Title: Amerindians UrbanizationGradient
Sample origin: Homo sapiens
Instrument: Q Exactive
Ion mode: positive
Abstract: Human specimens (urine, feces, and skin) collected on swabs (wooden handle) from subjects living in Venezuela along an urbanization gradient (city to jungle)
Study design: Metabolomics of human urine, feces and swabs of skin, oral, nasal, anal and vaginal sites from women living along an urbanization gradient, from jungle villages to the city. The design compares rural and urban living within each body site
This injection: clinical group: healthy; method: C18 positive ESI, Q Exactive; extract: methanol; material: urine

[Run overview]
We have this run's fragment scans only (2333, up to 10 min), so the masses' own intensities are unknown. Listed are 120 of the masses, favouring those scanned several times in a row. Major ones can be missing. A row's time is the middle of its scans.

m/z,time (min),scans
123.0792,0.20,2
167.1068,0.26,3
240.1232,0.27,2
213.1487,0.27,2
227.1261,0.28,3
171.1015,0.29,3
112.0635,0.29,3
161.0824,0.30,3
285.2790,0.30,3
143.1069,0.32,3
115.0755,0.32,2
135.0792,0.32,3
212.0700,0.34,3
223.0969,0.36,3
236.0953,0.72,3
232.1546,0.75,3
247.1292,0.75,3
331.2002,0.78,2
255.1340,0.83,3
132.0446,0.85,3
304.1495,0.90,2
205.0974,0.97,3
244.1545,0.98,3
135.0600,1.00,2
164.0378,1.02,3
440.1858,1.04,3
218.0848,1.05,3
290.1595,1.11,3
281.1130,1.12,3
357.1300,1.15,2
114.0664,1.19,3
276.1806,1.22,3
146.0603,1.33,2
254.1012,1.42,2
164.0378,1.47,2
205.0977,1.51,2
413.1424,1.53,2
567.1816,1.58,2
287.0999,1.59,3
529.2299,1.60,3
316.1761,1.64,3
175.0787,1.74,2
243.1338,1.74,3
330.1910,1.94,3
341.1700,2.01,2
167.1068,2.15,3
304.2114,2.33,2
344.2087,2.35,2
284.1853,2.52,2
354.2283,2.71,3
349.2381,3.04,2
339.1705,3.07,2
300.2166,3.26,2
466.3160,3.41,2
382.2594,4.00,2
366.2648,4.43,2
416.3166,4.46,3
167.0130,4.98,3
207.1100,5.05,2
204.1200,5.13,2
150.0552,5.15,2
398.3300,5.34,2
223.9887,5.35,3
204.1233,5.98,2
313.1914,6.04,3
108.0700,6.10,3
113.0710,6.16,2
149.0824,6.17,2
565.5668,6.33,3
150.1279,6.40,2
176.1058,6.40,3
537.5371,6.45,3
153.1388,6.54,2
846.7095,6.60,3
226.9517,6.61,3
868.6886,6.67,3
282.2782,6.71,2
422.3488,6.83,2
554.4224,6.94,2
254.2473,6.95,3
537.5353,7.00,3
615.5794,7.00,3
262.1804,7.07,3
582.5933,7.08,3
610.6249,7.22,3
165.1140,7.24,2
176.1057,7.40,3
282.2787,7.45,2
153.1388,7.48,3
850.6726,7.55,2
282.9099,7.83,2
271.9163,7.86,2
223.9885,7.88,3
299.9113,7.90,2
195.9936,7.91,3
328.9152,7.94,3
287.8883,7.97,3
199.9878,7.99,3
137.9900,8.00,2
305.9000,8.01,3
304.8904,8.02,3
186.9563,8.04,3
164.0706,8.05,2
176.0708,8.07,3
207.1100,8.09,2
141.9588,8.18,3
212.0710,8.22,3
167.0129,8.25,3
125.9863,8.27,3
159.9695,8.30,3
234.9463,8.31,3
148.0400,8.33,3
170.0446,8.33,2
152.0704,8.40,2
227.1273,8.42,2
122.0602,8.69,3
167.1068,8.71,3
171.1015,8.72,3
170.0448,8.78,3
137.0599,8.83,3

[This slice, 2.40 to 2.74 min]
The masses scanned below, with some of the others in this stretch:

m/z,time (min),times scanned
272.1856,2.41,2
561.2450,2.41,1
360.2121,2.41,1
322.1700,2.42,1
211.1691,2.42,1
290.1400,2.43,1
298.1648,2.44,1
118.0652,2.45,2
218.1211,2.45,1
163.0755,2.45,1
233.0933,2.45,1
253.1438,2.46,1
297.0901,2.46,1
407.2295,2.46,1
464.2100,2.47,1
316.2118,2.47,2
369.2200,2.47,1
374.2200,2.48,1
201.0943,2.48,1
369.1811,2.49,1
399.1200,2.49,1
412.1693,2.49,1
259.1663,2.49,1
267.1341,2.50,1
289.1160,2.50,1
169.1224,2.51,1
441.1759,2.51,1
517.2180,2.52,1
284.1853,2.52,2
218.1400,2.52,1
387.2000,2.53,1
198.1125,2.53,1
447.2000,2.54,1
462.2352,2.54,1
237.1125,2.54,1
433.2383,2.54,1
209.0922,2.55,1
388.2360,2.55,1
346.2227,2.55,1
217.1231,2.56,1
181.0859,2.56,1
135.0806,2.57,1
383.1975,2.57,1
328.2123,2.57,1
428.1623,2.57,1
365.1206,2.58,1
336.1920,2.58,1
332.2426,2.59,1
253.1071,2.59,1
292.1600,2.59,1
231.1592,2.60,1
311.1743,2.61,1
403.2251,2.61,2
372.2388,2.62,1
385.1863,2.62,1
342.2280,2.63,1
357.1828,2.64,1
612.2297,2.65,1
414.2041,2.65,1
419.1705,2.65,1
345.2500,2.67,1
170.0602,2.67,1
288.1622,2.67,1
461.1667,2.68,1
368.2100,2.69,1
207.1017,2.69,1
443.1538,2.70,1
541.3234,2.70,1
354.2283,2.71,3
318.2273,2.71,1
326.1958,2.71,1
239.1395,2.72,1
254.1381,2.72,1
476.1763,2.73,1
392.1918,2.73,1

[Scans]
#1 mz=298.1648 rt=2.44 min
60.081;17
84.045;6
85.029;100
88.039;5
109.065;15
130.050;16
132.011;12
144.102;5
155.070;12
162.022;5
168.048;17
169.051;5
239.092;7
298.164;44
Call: Composition C15H24NO5+; not identified further. Another ion of the same compound would help confirm this. (p = 0.94).
Peak formulas, by exact mass: 298.164 C15H24NO5+ precursor | 239.092 C12H15O5+ (C3H9N lost) | 155.070 C8H11O3+ | 144.102 C7H14NO2+ | 130.050 C5H8NO3+ | 109.065 C7H9O+ | 88.039 C3H6NO2+ | 85.029 C4H5O2+ | 84.045 C4H6NO+ | 60.081 C3H10N+

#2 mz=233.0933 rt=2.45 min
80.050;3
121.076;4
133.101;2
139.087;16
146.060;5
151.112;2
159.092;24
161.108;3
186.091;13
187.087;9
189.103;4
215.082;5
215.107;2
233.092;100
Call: C12H13N2O3+; most likely C12H12N2O3 as [M+H]+. No structure assigned. (p = 0.97). Class: Furans.
Peak formulas, by exact mass: 233.092 C12H13N2O3+ precursor | 215.082 C12H11N2O2+ (H2O lost) | 189.103 C11H13N2O+ (CO2 lost) | 187.087 C11H11N2O+ (CH2O2 lost) | 161.108 C10H13N2+ (C2O3 lost) | 159.092 C10H11N2+ (C2H2O3 lost) | 146.060 C9H8NO+ (C3H5NO2 lost) | 133.101 C10H13+ (C2N2O3 lost) | 121.076 C7H9N2+ | 80.050 C5H6N+

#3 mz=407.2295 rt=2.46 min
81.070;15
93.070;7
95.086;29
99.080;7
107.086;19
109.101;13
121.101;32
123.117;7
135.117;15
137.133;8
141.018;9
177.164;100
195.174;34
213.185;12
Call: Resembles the [M+H]+ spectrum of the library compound (CC(O)CCC1C(COC2OC(CO)C(O)C(O)C2O)CC(O)CC1(C)C, m/z 393.2483); the precursor differs by +O -H2. (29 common, 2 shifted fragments) That gives C19H34O9 ([M+H]+). Probably CH2 oxidized to a carbonyl; the site is not known. The scaffold is a hypothesis.
Peak formulas, by exact mass: 213.185 C13H25O2+ | 195.174 C13H23O+ | 177.164 C13H21+ | 141.018 C6H5O4+ | 137.133 C10H17+ | 135.117 C10H15+ | 123.117 C9H15+ | 121.101 C9H13+ | 109.101 C8H13+ | 107.086 C8H11+ | 99.080 C6H11O+ | 95.086 C7H11+ | 93.070 C7H9+ | 81.070 C6H9+

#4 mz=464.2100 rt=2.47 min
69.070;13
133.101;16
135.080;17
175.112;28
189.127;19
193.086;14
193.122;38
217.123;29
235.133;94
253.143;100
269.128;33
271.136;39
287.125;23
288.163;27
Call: Small ions: 133.101 C10H13+, 69.070 C5H9+.

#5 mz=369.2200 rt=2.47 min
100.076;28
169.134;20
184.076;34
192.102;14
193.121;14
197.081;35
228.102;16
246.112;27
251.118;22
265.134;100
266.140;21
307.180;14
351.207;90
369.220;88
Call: No annotation.

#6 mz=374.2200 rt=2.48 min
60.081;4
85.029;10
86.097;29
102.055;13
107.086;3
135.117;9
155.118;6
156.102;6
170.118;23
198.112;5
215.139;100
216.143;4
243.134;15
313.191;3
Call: Small ions: 135.117 C10H15+, 102.055 C4H8NO2+, 86.097 C5H12N+, 85.029 C4H5O2+. Often a marker: 86.097 (leucine or isoleucine immonium); isomers are possible.

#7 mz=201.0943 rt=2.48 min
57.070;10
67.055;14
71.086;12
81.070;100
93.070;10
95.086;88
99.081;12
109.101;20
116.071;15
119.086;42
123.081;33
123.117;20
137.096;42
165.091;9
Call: Composition C10H17O2S+; not identified further. (p = 0.96).
Peak formulas, by exact mass: 165.091 C10H13O2+ | 137.096 C9H13O+ (CH4OS lost) | 123.117 C9H15+ (CH2O2S lost) | 123.081 C8H11O+ (C2H6OS lost) | 119.086 C9H11+ | 109.101 C8H13+ (C2H4O2S lost) | 99.081 C6H11O+ | 95.086 C7H11+ | 93.070 C7H9+ | 81.070 C6H9+ | 71.086 C5H11+ | 67.055 C5H7+ | 57.070 C4H9+

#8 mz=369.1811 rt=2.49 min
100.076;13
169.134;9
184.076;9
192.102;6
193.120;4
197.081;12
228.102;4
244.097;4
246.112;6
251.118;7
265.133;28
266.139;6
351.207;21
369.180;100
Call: Not annotated.

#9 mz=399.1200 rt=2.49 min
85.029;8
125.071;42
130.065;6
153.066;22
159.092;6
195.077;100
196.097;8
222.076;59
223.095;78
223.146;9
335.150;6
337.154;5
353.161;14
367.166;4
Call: Small ions: 159.092 C10H11N2+, 130.065 C9H8N+, 85.029 C4H5O2+.

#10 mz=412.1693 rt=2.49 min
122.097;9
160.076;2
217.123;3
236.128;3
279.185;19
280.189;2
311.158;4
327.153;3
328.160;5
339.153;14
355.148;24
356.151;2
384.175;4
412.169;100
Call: Formula only (level 4): C22H25N3O3S, [M+H]+.
Peak formulas, by exact mass: 412.169 C22H26N3O3S+ precursor | 384.175 C21H26N3O2S+ (CO lost) | 355.148 C20H23N2O2S+ (C2H3NO lost) | 339.153 C20H23N2OS+ (C2H3NO2 lost) | 328.160 C19H24N2OS+• | 327.153 C19H23N2OS+ (C3H3NO2 lost) | 311.158 C19H23N2S+ | 279.185 C19H23N2+ | 236.128 C13H18NO3+ | 217.123 C14H17O2+ | 160.076 C10H10NO+ | 122.097 C8H12N+

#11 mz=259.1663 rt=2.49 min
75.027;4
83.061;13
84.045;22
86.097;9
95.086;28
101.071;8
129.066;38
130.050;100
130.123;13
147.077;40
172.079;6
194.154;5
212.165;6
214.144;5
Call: Tentatively 4-methylhexanoylglutamine, CCC(C)CCC(=O)NC(CCC(N)=O)C(=O)O or a related isomer (C12H22N2O4, [M+H]+). (p = 0.52). Class: Carboxylic acids and derivatives.
Peak formulas, by exact mass: 214.144 C11H20NO3+ (CH3NO lost) | 147.077 C5H11N2O3+ | 130.123 C7H16NO+ | 130.050 C5H8NO3+ | 129.066 C5H9N2O2+ | 101.071 C4H9N2O+ | 95.086 C7H11+ | 86.097 C5H12N+ | 84.045 C4H6NO+ | 83.061 C4H7N2+

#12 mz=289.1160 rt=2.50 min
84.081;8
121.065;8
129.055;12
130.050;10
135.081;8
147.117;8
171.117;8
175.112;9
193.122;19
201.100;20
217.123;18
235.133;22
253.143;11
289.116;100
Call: Best ion formula, uncertain: C13H18N2NaO4+. Another ion of the same compound would help confirm this. (p = 0.88).
Peak formulas, by exact mass: 289.116 C13H18N2NaO4+ precursor | 201.100 C10H14N2NaO+ (C3H4O3 lost) | 193.122 C12H17O2+ (CHN2NaO2 lost) | 175.112 C12H15O+ | 147.117 C11H15+ | 135.081 C9H11O+ | 130.050 C5H8NO3+ | 129.055 C6H9O3+ | 121.065 C8H9O+ | 84.081 C5H10N+

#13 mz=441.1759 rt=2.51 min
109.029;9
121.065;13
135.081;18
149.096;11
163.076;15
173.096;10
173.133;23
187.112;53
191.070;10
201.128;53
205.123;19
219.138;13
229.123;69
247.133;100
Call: C21H29O10+; most likely C21H28O10 as [M+H]+. No structure assigned. (p = 0.98).
Peak formulas, by exact mass: 247.133 C15H19O3+ | 229.123 C15H17O2+ | 219.138 C14H19O2+ | 205.123 C13H17O2+ | 201.128 C14H17O+ | 191.070 C11H11O3+ | 187.112 C13H15O+ | 173.133 C13H17+ | 173.096 C12H13O+ | 163.076 C10H11O2+ | 149.096 C10H13O+ | 135.081 C9H11O+ | 121.065 C8H9O+ | 109.029 C6H5O2+

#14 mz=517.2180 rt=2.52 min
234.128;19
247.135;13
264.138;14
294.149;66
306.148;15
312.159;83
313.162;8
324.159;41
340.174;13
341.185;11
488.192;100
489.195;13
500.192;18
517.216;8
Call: Neutral losses: NH3 to 500.192, C6H8O6 to 341.185. Tentative formulas, best first: C26H33N2O9+, score 0.74. Under C26H33N2O9+: assigned ions: 500.192 C26H30NO9+, 488.192 C25H30NO9+, 341.185 C20H25N2O3+, 324.159 C20H22NO3+, 312.159 C19H22NO3+, 306.148 C20H20NO2+, 294.149 C19H20NO2+, 264.138 C18H18NO+, 234.128 C17H16N+.

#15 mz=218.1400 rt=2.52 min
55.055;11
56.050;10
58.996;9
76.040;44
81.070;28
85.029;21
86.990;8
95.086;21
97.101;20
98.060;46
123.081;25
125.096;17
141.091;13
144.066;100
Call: Composition C10H20NO4+; not identified further. (p = 0.93). Class: Carboxylic acids and derivatives. A better scan would help confirm this.
Peak formulas, by exact mass: 144.066 C6H10NO3+ (C4H10O lost) | 141.091 C8H13O2+ (C2H7NO2 lost) | 125.096 C8H13O+ (C2H7NO3 lost) | 123.081 C8H11O+ | 98.060 C5H8NO+ | 97.101 C7H13+ | 95.086 C7H11+ | 85.029 C4H5O2+ | 81.070 C6H9+ | 76.040 C2H6NO2+ | 56.050 C3H6N+ | 55.055 C4H7+

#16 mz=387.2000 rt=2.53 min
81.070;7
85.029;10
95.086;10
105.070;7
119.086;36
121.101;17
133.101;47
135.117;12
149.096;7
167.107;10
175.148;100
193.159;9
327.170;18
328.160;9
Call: C19H31O8+; most likely C19H30O8 as [M+H]+. No structure assigned. (p = 0.80).
Peak formulas, by exact mass: 193.159 C13H21O+ | 175.148 C13H19+ | 167.107 C10H15O2+ | 149.096 C10H13O+ | 135.117 C10H15+ | 133.101 C10H13+ | 121.101 C9H13+ | 119.086 C9H11+ | 105.070 C8H9+ | 95.086 C7H11+ | 85.029 C4H5O2+ | 81.070 C6H9+

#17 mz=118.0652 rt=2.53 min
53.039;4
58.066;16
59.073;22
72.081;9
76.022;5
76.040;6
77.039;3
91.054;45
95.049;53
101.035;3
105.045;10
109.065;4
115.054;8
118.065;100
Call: Composition C8H8N+; not identified further.

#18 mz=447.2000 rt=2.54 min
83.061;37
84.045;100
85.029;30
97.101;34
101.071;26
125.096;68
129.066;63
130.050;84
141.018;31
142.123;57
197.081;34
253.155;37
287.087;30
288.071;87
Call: Best ion formula, uncertain: C19H31N2O10+. (p = 0.77).
Peak formulas, by exact mass: 288.071 C11H14NO8+ | 287.087 C11H15N2O7+ | 253.155 C13H21N2O3+ | 197.081 C10H13O4+ | 142.123 C8H16NO+ | 141.018 C6H5O4+ | 130.050 C5H8NO3+ | 129.066 C5H9N2O2+ | 125.096 C8H13O+ | 101.071 C4H9N2O+ | 97.101 C7H13+ | 85.029 C4H5O2+ | 84.045 C4H6NO+ | 83.061 C4H7N2+

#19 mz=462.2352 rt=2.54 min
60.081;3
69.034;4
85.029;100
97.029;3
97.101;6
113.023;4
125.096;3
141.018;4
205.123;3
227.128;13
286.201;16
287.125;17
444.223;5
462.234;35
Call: C21H36NO10+; most likely C21H35NO10 as [M+H]+. No structure assigned. (p = 0.84). Class: Fatty Acyls.
Peak formulas, by exact mass: 462.234 C21H36NO10+ precursor | 444.223 C21H34NO9+ (H2O lost) | 286.201 C15H28NO4+ | 227.128 C12H19O4+ | 141.018 C6H5O4+ | 113.023 C5H5O3+ | 97.101 C7H13+ | 85.029 C4H5O2+

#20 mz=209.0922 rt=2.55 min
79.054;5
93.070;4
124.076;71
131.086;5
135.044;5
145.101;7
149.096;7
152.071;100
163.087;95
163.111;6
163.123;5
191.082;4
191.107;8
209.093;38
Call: C10H13N2O3+; most likely C10H12N2O3 as [M+H]+. No structure assigned. (p = 1.00). Class: Carboxylic acids and derivatives.
Possible structures for C10H12N2O3 [M+H]+ (probability): 2-[(4-ethylpyridine-2-carbonyl)amino]acetic acid, CCc1ccnc(C(=O)NCC(=O)O)c1: 9% | CCc1ccc(C(=O)NCC(=O)O)nc1 (in silico): 3% | not listed: 88%
Peak formulas, by exact mass: 209.093 C10H13N2O3+ precursor | 191.082 C10H11N2O2+ (H2O lost) | 163.087 C9H11N2O+ (CH2O2 lost) | 152.071 C8H10NO2+ (C2H3NO lost) | 135.044 C8H7O2+ (C2H6N2O lost) | 124.076 C7H10NO+ (C3H3NO2 lost) | 93.070 C7H9+ | 79.054 C6H7+

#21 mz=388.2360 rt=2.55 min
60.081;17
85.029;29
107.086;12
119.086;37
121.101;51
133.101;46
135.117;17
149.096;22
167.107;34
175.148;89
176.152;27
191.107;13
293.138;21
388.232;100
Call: A weak lead: CAR 12:2;O3, C19H33NO7, [M+H]+. (p = 0.55).
Peak formulas, by exact mass: 388.232 C19H34NO7+ precursor | 293.138 C16H21O5+ | 191.107 C12H15O2+ | 175.148 C13H19+ | 167.107 C10H15O2+ | 149.096 C10H13O+ | 135.117 C10H15+ | 133.101 C10H13+ | 121.101 C9H13+ | 119.086 C9H11+ | 107.086 C8H11+ | 85.029 C4H5O2+ | 60.081 C3H10N+

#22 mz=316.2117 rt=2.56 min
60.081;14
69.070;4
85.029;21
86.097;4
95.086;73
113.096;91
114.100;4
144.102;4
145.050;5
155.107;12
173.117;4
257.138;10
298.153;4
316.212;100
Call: C16H30NO5+; most likely C16H29NO5 as [M+H]+. No structure assigned. (p = 0.89).
Peak formulas, by exact mass: 316.212 C16H30NO5+ precursor | 257.138 C13H21O5+ (C3H9N lost) | 173.117 C9H17O3+ | 155.107 C9H15O2+ | 145.050 C6H9O4+ | 144.102 C7H14NO2+ | 113.096 C7H13O+ | 95.086 C7H11+ | 86.097 C5H12N+ | 85.029 C4H5O2+ | 69.070 C5H9+ | 60.081 C3H10N+

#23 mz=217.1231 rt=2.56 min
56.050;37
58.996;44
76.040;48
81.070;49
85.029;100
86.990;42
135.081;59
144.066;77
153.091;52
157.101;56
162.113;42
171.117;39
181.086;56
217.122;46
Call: Composition C14H17O2+; not identified further. A better scan would help confirm this. (p = 0.95).
Peak formulas, by exact mass: 217.122 C14H17O2+ precursor | 171.117 C13H15+ (CH2O2 lost) | 157.101 C12H13+ (C2H4O2 lost) | 153.091 C9H13O2+ (C5H4 lost) | 135.081 C9H11O+ (C5H6O lost) | 85.029 C4H5O2+ | 81.070 C6H9+

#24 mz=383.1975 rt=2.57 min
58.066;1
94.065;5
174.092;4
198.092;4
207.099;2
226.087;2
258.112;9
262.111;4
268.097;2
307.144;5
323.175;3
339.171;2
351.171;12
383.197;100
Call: Composition C22H27N2O4+; not identified further. (p = 1.00).
Peak formulas, by exact mass: 383.197 C22H27N2O4+ precursor | 351.171 C21H23N2O3+ (CH4O lost) | 339.171 C20H23N2O3+ (C2H4O lost) | 323.175 C20H23N2O2+ (C2H4O2 lost) | 307.144 C19H19N2O2+ (C3H8O2 lost) | 268.097 C16H14NO3+ | 262.111 C17H14N2O+• | 258.112 C15H16NO3+ | 226.087 C14H12NO2+ | 198.092 C13H12NO+ | 174.092 C11H12NO+ | 94.065 C6H8N+ | 58.066 C3H8N+

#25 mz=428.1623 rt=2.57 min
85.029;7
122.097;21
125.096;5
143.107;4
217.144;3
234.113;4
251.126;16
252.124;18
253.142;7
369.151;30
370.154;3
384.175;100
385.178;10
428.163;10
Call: Small ions: 122.097 C8H12N+, 85.029 C4H5O2+. Tentative formulas, best first: C22H23FN3O5+, score 0.14.

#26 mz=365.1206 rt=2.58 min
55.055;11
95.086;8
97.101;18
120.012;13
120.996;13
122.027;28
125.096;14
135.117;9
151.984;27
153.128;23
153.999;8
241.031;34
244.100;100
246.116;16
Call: C14H25N2O5S2+; most likely C14H24N2O5S2 as [M+H]+. No structure assigned. (p = 0.78).
Peak formulas, by exact mass: 246.116 C11H20NO3S+ | 244.100 C11H18NO3S+ | 241.031 C6H13N2O4S2+ | 153.999 C3H8NO2S2+ | 153.128 C10H17O+ | 151.984 C3H6NO2S2+ | 135.117 C10H15+ | 125.096 C8H13O+ | 122.027 C3H8NO2S+ | 120.996 C3H5O3S+ | 120.012 C3H6NO2S+ | 97.101 C7H13+ | 95.086 C7H11+ | 55.055 C4H7+

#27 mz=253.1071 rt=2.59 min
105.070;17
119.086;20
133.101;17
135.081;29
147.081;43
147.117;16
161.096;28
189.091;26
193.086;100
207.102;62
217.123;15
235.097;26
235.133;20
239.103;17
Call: C13H17O5+; most likely C13H16O5 as [M+H]+. No structure assigned. (p = 0.80).
Peak formulas, by exact mass: 235.097 C13H15O4+ (H2O lost) | 207.102 C12H15O3+ (CH2O2 lost) | 193.086 C11H13O3+ (C2H4O2 lost) | 189.091 C12H13O2+ (CH2O2 + H2O lost) | 161.096 C11H13O+ (C2H4O4 lost) | 147.117 C11H15+ | 147.081 C10H11O+ | 135.081 C9H11O+ | 133.101 C10H13+ | 119.086 C9H11+ | 105.070 C8H9+

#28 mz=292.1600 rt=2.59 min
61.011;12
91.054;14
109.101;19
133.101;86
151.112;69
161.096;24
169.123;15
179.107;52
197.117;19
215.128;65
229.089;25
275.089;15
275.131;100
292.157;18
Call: C13H26NO4S+; most likely C13H22O4S as [M+NH4]+. No structure assigned. (p = 0.79).
Peak formulas, by exact mass: 292.157 C13H26NO4S+ precursor | 275.131 C13H23O4S+ (NH3 lost) | 229.089 C11H17O3S+ | 215.128 C11H19O4+ (C2H7NS lost) | 197.117 C11H17O3+ | 179.107 C11H15O2+ | 169.123 C10H17O2+ | 161.096 C11H13O+ | 151.112 C10H15O+ | 133.101 C10H13+ | 109.101 C8H13+ | 91.054 C7H7+ | 61.011 C2H5S+

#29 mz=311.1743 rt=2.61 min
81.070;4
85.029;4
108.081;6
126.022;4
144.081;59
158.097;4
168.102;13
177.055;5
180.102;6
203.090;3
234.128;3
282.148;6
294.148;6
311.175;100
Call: The ion is best explained as C19H23N2O2+.
Peak formulas, by exact mass: 311.175 C19H23N2O2+ precursor | 294.148 C19H20NO2+ (NH3 lost) | 282.148 C18H20NO2+ (CH3N lost) | 234.128 C17H16N+ (C2H7NO2 lost) | 180.102 C10H14NO2+ | 168.102 C9H14NO2+ | 158.097 C11H12N+ | 144.081 C10H10N+ | 108.081 C7H10N+ | 85.029 C4H5O2+ | 81.070 C6H9+

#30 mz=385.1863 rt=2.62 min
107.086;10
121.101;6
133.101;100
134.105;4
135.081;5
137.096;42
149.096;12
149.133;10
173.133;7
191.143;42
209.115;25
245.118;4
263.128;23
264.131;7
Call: C19H29O8+; most likely C19H28O8 as [M+H]+. No structure assigned. (p = 0.90). Class: Fatty Acyls.
Possible structures for C19H28O8 [M+H]+ (probability): CC1=CC(=O)CC(C)(C)C1C=CC(C)OC1OC(C(=O)O)C(O)C(O)C1O (in silico): 13% | not listed: 87%
Peak formulas, by exact mass: 263.128 C15H19O4+ | 191.143 C13H19O+ | 173.133 C13H17+ | 149.133 C11H17+ | 149.096 C10H13O+ | 137.096 C9H13O+ | 135.081 C9H11O+ | 133.101 C10H13+ | 121.101 C9H13+ | 107.086 C8H11+

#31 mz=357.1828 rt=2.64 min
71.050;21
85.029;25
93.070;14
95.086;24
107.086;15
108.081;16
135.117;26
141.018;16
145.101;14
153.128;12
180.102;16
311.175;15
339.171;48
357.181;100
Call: Best ion formula, uncertain: C20H25N2O4+. A better scan would help confirm this. (p = 0.81).
Peak formulas, by exact mass: 357.181 C20H25N2O4+ precursor | 339.171 C20H23N2O3+ (H2O lost) | 311.175 C19H23N2O2+ (CH2O2 lost) | 180.102 C10H14NO2+ | 153.128 C10H17O+ | 145.101 C11H13+ | 141.018 C6H5O4+ | 135.117 C10H15+ | 108.081 C7H10N+ | 107.086 C8H11+ | 95.086 C7H11+ | 93.070 C7H9+ | 85.029 C4H5O2+ | 71.050 C4H7O+

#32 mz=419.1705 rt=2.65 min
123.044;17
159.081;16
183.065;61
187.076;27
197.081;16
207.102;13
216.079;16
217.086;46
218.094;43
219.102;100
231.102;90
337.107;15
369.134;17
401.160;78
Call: C22H27O8+; most likely C22H26O8 as [M+H]+. No structure assigned. (p = 0.92).
Peak formulas, by exact mass: 401.160 C22H25O7+ (H2O lost) | 369.134 C21H21O6+ | 337.107 C20H17O5+ | 231.102 C14H15O3+ | 219.102 C13H15O3+ | 218.094 C13H14O3+• | 217.086 C13H13O3+ | 216.079 C13H12O3+• | 207.102 C12H15O3+ | 197.081 C10H13O4+ | 187.076 C12H11O2+ | 183.065 C9H11O4+ | 159.081 C11H11O+ | 123.044 C7H7O2+

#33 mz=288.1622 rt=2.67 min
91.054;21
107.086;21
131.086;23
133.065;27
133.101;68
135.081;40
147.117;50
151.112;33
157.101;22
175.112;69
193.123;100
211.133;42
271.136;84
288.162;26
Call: Precursor ion composition C14H26NO3S+; no structure assigned.
Peak formulas, by exact mass: 288.162 C14H26NO3S+ precursor | 271.136 C14H23O3S+ (NH3 lost) | 211.133 C12H19O3+ (C2H7NS lost) | 193.123 C12H17O2+ | 175.112 C12H15O+ | 157.101 C12H13+ | 151.112 C10H15O+ | 147.117 C11H15+ | 135.081 C9H11O+ | 133.101 C10H13+ | 133.065 C9H9O+ | 131.086 C10H11+ | 107.086 C8H11+ | 91.054 C7H7+

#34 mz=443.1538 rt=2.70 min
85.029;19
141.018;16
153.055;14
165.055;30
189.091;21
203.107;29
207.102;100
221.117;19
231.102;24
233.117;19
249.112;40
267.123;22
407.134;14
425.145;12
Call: Composition C20H27O11+; not identified further. (p = 0.99).
Peak formulas, by exact mass: 425.145 C20H25O10+ (H2O lost) | 407.134 C20H23O9+ (2 H2O lost) | 267.123 C14H19O5+ | 249.112 C14H17O4+ | 233.117 C14H17O3+ | 231.102 C14H15O3+ | 221.117 C13H17O3+ | 207.102 C12H15O3+ | 203.107 C13H15O2+ | 189.091 C12H13O2+ | 165.055 C9H9O3+ | 153.055 C8H9O3+ | 141.018 C6H5O4+ | 85.029 C4H5O2+

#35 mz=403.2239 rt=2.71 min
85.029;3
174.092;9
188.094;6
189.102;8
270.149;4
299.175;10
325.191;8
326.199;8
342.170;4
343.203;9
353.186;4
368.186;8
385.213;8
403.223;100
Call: C22H31N2O5+; most likely C22H30N2O5 as [M+H]+. No structure assigned. (p = 0.75).
Peak formulas, by exact mass: 403.223 C22H31N2O5+ precursor | 385.213 C22H29N2O4+ (H2O lost) | 368.186 C22H26NO4+ (H2O + NH3 lost) | 353.186 C21H25N2O3+ | 343.203 C20H27N2O3+ (C2H4O2 lost) | 342.170 C20H24NO4+ (C2H7NO lost) | 326.199 C20H26N2O2+• | 325.191 C20H25N2O2+ (C2H6O3 lost) | 299.175 C18H23N2O2+ | 270.149 C17H20NO2+ | 189.102 C11H13N2O+ | 188.094 C11H12N2O+• | 174.092 C11H12NO+ | 85.029 C4H5O2+

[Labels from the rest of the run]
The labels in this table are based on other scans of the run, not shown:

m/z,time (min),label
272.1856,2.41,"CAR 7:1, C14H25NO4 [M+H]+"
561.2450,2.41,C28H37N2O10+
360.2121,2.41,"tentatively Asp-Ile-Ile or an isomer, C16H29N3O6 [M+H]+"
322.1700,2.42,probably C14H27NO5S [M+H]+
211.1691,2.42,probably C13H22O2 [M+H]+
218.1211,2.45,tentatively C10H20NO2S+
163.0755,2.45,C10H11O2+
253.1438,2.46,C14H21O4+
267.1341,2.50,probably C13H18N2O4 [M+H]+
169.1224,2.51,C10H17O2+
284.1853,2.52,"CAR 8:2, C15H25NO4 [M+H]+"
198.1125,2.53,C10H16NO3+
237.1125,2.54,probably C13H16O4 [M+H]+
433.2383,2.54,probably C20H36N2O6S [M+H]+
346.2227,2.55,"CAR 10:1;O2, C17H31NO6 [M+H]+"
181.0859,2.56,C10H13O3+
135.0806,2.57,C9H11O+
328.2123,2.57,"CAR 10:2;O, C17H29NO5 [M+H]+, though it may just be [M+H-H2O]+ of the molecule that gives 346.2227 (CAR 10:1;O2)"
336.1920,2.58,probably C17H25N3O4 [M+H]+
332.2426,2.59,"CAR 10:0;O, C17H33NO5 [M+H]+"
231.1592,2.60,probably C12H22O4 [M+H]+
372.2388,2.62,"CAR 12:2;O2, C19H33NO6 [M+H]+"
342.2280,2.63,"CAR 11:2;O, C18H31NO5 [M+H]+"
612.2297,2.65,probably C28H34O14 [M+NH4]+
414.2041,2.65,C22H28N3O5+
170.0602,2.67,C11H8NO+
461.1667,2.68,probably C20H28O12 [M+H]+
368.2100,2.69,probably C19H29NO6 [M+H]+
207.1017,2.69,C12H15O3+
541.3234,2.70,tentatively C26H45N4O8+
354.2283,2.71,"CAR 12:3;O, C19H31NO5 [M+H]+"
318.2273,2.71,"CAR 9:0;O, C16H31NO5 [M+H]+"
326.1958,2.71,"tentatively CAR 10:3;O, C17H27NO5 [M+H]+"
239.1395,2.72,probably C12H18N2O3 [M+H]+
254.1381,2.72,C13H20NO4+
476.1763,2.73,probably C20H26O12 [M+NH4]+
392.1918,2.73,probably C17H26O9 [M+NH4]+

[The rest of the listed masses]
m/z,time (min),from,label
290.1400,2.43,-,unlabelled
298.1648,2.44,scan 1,probably C15H24NO5+
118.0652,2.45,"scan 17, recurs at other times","probably C8H8N+ (perhaps background, or a peak's tail)"
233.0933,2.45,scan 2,probably C12H12N2O3 [M+H]+
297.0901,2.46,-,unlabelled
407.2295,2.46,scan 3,probably C19H34O9 [M+H]+
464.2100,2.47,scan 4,unlabelled
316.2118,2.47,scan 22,probably C16H29NO5 [M+H]+
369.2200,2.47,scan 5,unlabelled
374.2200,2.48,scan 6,unlabelled
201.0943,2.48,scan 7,C10H17O2S+
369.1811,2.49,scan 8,unlabelled
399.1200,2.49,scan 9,unlabelled
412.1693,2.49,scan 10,probably C22H25N3O3S [M+H]+
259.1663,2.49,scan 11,"tentatively 4-methylhexanoylglutamine or an isomer, C12H22N2O4 [M+H]+"
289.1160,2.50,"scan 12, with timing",probably [M+Na]+ of the molecule that gives 267.1341 (C13H18N2O4)
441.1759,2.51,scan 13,probably C21H28O10 [M+H]+
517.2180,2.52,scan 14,unlabelled
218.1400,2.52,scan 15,probably C10H20NO4+
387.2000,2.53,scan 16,probably C19H30O8 [M+H]+
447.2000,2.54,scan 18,tentatively C19H31N2O10+
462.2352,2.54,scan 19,probably C21H35NO10 [M+H]+
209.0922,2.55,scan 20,probably C10H12N2O3 [M+H]+
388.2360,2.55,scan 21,"tentatively CAR 12:2;O3, C19H33NO7 [M+H]+"
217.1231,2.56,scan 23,probably C14H17O2+
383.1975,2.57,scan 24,C22H27N2O4+
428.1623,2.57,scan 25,unlabelled
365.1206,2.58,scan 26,probably C14H24N2O5S2 [M+H]+
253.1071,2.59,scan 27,probably C13H16O5 [M+H]+
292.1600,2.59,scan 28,probably C13H22O4S [M+NH4]+
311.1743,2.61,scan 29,C19H23N2O2+
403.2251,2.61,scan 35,probably C22H30N2O5 [M+H]+
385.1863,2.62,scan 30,probably C19H28O8 [M+H]+
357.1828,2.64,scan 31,tentatively C20H25N2O4+
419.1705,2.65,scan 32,probably C22H26O8 [M+H]+
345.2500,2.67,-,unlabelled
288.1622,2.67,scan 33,C14H26NO3S+
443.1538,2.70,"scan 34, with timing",probably [M+H-H2O]+ of the molecule that gives 461.1667 (C20H28O12)

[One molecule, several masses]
- At 2.50 min, 2 masses probably come from one molecule, C13H18N2O4: 267.1341 [M+H]+ and 289.1160 [M+Na]+.
- At 2.68 min, 2 masses probably come from one molecule, C20H28O12: 461.1667 [M+H]+ and 443.1538 [M+H-H2O]+.